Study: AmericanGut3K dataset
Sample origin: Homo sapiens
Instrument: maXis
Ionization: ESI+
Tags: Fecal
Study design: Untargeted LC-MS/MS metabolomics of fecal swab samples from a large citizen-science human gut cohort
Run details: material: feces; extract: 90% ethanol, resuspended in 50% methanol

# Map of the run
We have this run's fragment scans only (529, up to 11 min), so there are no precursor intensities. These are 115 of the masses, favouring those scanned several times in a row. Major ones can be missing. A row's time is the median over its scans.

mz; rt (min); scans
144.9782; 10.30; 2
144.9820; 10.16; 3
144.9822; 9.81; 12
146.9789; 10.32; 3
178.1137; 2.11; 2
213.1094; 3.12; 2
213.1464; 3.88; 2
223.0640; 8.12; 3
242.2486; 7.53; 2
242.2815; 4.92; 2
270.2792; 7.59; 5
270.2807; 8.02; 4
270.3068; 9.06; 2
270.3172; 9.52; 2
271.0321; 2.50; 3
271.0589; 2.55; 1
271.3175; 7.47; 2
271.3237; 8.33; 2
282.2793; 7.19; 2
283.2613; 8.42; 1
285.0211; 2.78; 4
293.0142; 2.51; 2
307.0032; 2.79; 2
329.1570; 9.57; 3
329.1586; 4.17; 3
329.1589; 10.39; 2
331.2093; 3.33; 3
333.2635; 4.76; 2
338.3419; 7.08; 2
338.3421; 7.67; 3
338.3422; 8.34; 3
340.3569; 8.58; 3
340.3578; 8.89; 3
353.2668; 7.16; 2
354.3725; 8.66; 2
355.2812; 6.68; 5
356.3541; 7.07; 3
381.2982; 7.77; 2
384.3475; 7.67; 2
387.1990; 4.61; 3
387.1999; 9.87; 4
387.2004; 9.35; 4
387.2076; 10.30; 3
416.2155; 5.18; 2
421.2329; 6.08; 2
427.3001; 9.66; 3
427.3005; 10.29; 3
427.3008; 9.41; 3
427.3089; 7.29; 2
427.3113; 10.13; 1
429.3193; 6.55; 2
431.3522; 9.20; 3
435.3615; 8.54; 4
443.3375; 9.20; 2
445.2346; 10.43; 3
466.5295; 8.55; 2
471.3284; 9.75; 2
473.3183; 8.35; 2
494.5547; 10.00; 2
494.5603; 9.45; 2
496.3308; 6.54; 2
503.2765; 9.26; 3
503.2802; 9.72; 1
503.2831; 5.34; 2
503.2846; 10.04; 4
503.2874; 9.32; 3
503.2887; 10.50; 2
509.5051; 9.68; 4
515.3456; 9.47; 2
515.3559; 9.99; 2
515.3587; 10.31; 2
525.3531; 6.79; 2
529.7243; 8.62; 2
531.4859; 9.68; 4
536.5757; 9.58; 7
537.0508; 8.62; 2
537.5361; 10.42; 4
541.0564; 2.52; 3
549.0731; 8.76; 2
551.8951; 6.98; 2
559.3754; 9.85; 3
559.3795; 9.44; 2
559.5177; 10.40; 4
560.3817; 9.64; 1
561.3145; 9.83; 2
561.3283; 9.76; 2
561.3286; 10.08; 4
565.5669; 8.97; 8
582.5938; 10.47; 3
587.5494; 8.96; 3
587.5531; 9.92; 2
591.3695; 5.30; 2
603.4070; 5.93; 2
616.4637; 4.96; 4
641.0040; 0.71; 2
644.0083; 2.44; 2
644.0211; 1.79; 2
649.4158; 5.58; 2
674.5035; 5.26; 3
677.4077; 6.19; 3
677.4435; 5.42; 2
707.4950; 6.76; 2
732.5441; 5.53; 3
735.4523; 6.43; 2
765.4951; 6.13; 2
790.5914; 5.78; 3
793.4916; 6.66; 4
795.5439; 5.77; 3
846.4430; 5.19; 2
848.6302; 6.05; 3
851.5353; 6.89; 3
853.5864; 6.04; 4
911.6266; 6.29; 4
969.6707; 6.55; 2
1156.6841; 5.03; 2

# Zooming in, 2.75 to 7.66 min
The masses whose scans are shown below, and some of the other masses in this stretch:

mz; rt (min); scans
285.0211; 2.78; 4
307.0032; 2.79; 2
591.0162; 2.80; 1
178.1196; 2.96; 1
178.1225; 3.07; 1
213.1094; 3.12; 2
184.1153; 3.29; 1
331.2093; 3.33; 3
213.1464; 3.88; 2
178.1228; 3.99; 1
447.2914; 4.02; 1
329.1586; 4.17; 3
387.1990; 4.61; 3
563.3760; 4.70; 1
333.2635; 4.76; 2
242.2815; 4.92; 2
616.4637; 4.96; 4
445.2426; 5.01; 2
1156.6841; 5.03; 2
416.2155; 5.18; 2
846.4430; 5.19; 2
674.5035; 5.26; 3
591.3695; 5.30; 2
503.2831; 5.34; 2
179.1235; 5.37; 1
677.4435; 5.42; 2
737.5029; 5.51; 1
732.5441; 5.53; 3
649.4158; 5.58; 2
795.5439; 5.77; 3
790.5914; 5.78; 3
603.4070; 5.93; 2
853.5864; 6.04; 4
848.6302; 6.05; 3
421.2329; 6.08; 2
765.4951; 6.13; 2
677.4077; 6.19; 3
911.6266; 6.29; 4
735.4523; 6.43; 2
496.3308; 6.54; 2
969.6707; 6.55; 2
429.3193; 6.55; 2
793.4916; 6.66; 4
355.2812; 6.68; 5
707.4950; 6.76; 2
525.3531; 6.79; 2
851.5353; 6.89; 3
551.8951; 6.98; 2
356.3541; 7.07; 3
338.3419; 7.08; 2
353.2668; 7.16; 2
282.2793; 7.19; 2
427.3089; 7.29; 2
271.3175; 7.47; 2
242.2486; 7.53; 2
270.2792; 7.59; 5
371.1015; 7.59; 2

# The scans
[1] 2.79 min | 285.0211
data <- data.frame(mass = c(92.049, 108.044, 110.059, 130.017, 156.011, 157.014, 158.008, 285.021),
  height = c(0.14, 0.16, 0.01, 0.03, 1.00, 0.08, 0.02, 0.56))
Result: Sulfachloropyridazine, C10H9ClN4O2S, [M+H]+, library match (level 2). SMILES Nc1ccc(S(=O)(=O)Nc2ccc(Cl)nn2)cc1 Could also be Sulfaclozine (Nc1ccc(S(=O)(=O)Nc2cncc(Cl)n2)cc1). Compound class: Benzenoids / Benzene and substituted derivatives.
Peaks:
285.021 precursor
156.011 C6H6NO2S+
110.059 C6H8NO+
108.044 C6H6NO+
92.049 C6H6N+

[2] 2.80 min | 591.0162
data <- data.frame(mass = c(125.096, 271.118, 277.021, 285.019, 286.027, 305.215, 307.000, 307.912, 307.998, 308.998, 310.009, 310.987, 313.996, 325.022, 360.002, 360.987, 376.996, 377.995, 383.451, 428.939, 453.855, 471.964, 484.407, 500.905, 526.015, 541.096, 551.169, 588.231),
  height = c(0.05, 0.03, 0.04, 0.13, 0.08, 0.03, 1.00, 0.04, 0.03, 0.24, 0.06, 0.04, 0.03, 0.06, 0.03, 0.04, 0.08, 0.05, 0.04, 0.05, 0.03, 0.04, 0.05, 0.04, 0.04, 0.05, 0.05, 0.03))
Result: Comes out with scan 1, and the two masses fit one molecule, C10H9ClN4O2S, as [M+H]+ there and [2M+Na]+ here. So this ion is probably C20H18Cl2N8NaO4S2+.
Peaks:
125.096 C8H13O+

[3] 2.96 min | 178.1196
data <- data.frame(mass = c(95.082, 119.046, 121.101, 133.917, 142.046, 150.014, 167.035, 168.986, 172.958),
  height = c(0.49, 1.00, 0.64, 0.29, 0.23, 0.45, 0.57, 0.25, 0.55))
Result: Mass differences fit C3H9N to 119.046.

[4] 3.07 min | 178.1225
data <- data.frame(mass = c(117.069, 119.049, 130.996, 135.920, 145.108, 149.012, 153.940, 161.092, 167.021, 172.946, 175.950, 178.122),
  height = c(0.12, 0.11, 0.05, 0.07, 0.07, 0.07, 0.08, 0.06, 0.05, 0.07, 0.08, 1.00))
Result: Ion formula C11H16NO+; adduct and structure open.

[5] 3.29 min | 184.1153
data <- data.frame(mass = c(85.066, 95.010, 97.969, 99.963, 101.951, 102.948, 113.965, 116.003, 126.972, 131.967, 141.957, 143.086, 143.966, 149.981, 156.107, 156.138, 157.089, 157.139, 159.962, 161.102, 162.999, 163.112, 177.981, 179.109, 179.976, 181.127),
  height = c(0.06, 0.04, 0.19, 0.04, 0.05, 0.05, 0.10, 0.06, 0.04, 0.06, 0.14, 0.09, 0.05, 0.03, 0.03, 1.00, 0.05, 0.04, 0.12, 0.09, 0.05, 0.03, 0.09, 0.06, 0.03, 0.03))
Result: Likely inorganic or metal-containing ion. A better scan would help confirm this. (p = 0.76)

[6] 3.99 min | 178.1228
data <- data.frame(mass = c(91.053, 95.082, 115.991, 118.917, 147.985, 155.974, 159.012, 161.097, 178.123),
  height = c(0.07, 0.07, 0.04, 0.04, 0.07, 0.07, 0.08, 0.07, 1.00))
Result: Best ion formula, uncertain: C11H16NO+.

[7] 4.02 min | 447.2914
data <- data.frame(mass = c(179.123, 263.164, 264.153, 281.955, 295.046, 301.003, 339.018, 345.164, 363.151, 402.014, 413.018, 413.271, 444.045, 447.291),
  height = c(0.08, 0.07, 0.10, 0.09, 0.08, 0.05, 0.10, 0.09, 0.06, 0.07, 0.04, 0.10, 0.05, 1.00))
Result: Best ion formula, uncertain: C21H44NaO8+. This ion alone may not settle the call.

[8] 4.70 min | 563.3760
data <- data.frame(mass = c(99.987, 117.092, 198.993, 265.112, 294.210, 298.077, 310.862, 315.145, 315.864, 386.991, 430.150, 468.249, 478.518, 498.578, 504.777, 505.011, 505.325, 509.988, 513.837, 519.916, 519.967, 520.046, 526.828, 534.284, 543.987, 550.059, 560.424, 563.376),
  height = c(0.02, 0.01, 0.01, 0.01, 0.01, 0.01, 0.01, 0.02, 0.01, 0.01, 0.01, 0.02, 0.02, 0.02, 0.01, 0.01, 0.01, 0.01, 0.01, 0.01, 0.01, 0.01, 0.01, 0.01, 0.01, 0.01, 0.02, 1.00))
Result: Ion formula C27H56NaO10+; adduct and structure open. This ion alone may not settle the call.

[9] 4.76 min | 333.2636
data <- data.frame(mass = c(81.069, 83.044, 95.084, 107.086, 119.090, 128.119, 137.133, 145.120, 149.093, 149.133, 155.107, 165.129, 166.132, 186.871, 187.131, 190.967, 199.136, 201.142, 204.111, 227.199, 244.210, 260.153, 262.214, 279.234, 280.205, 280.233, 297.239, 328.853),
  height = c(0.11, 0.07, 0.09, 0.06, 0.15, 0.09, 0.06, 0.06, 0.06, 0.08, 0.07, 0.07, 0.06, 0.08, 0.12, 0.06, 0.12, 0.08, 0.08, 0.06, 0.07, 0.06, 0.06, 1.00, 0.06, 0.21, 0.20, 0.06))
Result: Best ion formula, uncertain: C18H37O5+. A better scan would help confirm this.

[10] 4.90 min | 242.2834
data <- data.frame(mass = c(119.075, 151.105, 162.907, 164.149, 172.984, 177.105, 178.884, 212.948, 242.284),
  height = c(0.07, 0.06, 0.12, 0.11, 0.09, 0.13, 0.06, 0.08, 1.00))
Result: Best ion formula, uncertain: C16H36N+.

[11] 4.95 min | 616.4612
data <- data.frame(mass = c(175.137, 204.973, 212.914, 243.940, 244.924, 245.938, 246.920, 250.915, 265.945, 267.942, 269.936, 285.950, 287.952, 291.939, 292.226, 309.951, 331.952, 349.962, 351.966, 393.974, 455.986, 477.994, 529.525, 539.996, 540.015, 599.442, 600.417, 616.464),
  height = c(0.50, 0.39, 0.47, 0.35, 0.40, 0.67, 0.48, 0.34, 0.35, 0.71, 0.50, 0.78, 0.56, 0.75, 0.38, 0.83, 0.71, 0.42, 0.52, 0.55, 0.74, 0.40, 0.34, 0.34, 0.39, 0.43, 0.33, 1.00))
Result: Best ion formula, uncertain: C30H66NO11+. A better scan would help confirm this. Much of the strong signal is not assigned to this ion.

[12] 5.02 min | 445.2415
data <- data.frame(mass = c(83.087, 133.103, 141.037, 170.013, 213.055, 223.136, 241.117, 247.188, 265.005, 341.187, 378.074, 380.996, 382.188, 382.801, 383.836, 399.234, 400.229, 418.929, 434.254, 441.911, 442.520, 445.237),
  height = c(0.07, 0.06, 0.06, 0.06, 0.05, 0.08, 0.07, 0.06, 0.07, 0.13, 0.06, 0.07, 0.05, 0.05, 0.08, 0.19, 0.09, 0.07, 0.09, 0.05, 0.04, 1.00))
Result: Best ion formula, uncertain: C20H38NaO9+. A better scan would help confirm this.

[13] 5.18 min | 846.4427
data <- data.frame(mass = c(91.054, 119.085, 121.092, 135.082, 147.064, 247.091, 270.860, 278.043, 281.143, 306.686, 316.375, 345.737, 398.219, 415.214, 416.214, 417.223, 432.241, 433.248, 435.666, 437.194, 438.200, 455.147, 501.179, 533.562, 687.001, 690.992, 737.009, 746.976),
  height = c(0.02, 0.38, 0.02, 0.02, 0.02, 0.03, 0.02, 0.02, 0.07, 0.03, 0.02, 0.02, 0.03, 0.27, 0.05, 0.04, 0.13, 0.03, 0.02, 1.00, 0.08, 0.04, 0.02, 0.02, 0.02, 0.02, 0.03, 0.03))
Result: Best ion formula, uncertain: C48H64NO12+. This ion alone may not settle the call. (p = 0.72).
Peaks:
437.194 C26H29O6+
432.241 C17H38NO11+
119.085 C9H11+

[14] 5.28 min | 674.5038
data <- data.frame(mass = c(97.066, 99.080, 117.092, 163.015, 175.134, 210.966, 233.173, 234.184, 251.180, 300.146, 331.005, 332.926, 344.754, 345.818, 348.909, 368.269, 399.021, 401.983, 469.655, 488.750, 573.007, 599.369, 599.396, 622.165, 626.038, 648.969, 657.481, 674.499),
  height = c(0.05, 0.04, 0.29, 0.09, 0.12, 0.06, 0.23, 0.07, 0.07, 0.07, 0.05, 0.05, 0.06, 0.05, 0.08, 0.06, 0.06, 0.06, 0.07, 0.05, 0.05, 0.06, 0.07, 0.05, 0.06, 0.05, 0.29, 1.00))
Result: Ion formula C33H72NO12+; adduct and structure open. A better scan would help confirm this.

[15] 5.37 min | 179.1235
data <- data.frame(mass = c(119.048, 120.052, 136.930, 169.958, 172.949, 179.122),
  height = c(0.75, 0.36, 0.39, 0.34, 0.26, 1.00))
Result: Best ion formula, uncertain: C9H17NNaO+. The selected precursor is its M+1 isotope peak.

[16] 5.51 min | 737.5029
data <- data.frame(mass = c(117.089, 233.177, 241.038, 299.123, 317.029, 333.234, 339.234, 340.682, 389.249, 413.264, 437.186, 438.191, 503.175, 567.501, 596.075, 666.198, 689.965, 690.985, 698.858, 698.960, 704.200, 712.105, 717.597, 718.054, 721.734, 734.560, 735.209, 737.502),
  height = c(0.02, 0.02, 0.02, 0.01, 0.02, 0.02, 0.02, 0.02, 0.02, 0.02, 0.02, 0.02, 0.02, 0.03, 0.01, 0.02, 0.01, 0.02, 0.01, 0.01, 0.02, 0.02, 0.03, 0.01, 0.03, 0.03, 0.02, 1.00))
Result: Best ion formula, uncertain: C36H74NaO13+. This ion alone may not settle the call.

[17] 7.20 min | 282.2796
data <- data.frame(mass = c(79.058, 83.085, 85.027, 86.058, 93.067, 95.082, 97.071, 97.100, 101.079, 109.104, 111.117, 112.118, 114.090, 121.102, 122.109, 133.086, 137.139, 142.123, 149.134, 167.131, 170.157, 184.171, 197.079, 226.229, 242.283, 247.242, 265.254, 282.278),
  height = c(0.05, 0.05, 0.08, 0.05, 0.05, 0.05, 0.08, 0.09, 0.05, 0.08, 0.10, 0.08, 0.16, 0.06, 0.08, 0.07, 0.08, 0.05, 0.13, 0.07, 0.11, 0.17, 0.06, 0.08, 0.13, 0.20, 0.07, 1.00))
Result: Best ion formula, uncertain: C18H36NO+. A better scan would help confirm this.

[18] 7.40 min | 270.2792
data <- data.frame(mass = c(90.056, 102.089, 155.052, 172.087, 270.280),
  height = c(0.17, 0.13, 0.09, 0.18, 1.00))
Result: Best ion formula, uncertain: C17H36NO+.

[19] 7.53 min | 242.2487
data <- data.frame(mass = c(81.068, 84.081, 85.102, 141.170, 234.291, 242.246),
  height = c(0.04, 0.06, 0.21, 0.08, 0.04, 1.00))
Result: Best ion formula, uncertain: C15H32NO+. (p = 0.61).
Chance of each structure for C15H31NO [M+H]+:
octapinol, CCCC(CCC)CC1CCN(CCO)CC1 0.04
CCCCCCCC1CCC(CC(O)CC)N1 (in silico) 0.04
6-Acetamidotridecane, CCCCCCCC(CCCCC)NC(C)=O 0.04
none of these 0.88
Peaks:
242.246 precursor
85.102 C6H13+
84.081 C5H10N+

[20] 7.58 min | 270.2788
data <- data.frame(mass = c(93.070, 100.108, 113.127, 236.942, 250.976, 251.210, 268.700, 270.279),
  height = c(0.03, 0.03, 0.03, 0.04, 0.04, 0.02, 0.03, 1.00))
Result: Ion formula C17H36NO+; adduct and structure open. A better scan would help confirm this.

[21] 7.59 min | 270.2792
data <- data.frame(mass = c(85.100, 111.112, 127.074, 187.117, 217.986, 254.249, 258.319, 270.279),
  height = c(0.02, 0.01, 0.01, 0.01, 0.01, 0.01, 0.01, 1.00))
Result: Best ion formula, uncertain: C17H36NO+.

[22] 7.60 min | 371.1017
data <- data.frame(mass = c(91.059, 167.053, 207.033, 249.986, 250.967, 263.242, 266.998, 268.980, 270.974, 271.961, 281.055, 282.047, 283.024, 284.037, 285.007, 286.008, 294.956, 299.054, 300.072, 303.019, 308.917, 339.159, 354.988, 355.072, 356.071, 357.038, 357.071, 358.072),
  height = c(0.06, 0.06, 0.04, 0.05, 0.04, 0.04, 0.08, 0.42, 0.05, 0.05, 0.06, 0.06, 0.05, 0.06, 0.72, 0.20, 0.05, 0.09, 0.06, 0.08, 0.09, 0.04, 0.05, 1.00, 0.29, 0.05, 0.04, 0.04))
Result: Likely siloxane background ion. (p = 0.95)

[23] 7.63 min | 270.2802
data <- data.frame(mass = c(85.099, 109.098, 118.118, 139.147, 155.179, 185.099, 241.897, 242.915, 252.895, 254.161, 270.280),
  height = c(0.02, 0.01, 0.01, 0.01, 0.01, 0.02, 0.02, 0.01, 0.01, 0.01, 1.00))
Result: Ion formula C17H36NO+; adduct and structure open. A better scan would help confirm this.

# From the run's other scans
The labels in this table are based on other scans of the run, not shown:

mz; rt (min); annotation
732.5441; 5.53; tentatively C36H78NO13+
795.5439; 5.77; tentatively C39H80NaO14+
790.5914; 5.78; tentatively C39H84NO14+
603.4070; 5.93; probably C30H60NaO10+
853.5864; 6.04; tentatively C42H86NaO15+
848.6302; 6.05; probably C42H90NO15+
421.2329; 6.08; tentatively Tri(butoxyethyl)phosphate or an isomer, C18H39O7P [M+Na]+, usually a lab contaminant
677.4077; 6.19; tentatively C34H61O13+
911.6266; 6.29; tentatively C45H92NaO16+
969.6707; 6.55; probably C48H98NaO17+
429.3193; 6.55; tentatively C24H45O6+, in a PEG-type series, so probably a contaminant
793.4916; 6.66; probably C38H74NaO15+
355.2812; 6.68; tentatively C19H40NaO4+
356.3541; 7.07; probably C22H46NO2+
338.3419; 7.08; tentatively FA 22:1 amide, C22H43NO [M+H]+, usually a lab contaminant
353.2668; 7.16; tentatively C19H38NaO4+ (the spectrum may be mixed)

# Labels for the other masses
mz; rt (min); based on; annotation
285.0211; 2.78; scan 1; putatively Sulfachloropyridazine or an isomer, C10H9ClN4O2S [M+H]+, often an added standard
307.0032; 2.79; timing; probably [M+Na]+ of the molecule that gives 285.0211 (putatively Sulfachloropyridazine or an isomer), often an added standard
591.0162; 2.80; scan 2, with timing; probably [2M+Na]+ of the molecule that gives 285.0211 (putatively Sulfachloropyridazine or an isomer), often an added standard
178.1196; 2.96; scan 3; not assigned
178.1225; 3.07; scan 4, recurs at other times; probably C11H16NO+ (perhaps background, or a peak's tail)
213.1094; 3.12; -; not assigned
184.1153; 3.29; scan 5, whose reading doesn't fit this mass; not assigned
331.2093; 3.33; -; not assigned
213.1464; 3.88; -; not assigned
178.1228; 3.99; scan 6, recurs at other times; tentatively C11H16NO+ (perhaps background, or a peak's tail)
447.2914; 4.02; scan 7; tentatively C21H44NaO8+
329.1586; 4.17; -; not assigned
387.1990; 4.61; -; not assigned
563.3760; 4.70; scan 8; probably C27H56NaO10+
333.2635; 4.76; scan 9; tentatively C18H37O5+
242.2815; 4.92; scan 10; tentatively C16H36N+
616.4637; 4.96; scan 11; tentatively C30H66NO11+ (the spectrum may be mixed)
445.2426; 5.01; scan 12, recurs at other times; tentatively C20H38NaO9+ (perhaps background, or a peak's tail)
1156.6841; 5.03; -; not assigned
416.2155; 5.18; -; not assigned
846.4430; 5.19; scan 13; tentatively C48H64NO12+
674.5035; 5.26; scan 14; probably C33H72NO12+
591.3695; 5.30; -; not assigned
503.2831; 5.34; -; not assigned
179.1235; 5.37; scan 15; perhaps an isotope peak of C9H17NNaO+
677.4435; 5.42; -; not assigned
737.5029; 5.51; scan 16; tentatively C36H74NaO13+
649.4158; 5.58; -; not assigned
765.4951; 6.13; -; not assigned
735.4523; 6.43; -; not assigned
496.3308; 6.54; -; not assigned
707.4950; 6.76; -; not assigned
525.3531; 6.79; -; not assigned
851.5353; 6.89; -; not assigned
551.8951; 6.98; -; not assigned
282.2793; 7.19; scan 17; tentatively C18H36NO+
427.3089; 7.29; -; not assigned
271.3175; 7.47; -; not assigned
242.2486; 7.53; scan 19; tentatively C15H32NO+
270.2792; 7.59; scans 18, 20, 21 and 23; tentatively C17H36NO+
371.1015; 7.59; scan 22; probably a siloxane background ion

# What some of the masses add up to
- At 2.78 min, 3 masses probably come from one molecule, putatively Sulfachloropyridazine or an isomer (C10H9ClN4O2S), often an added standard: 285.0211 [M+H]+, 307.0032 [M+Na]+ and 591.0162 [2M+Na]+.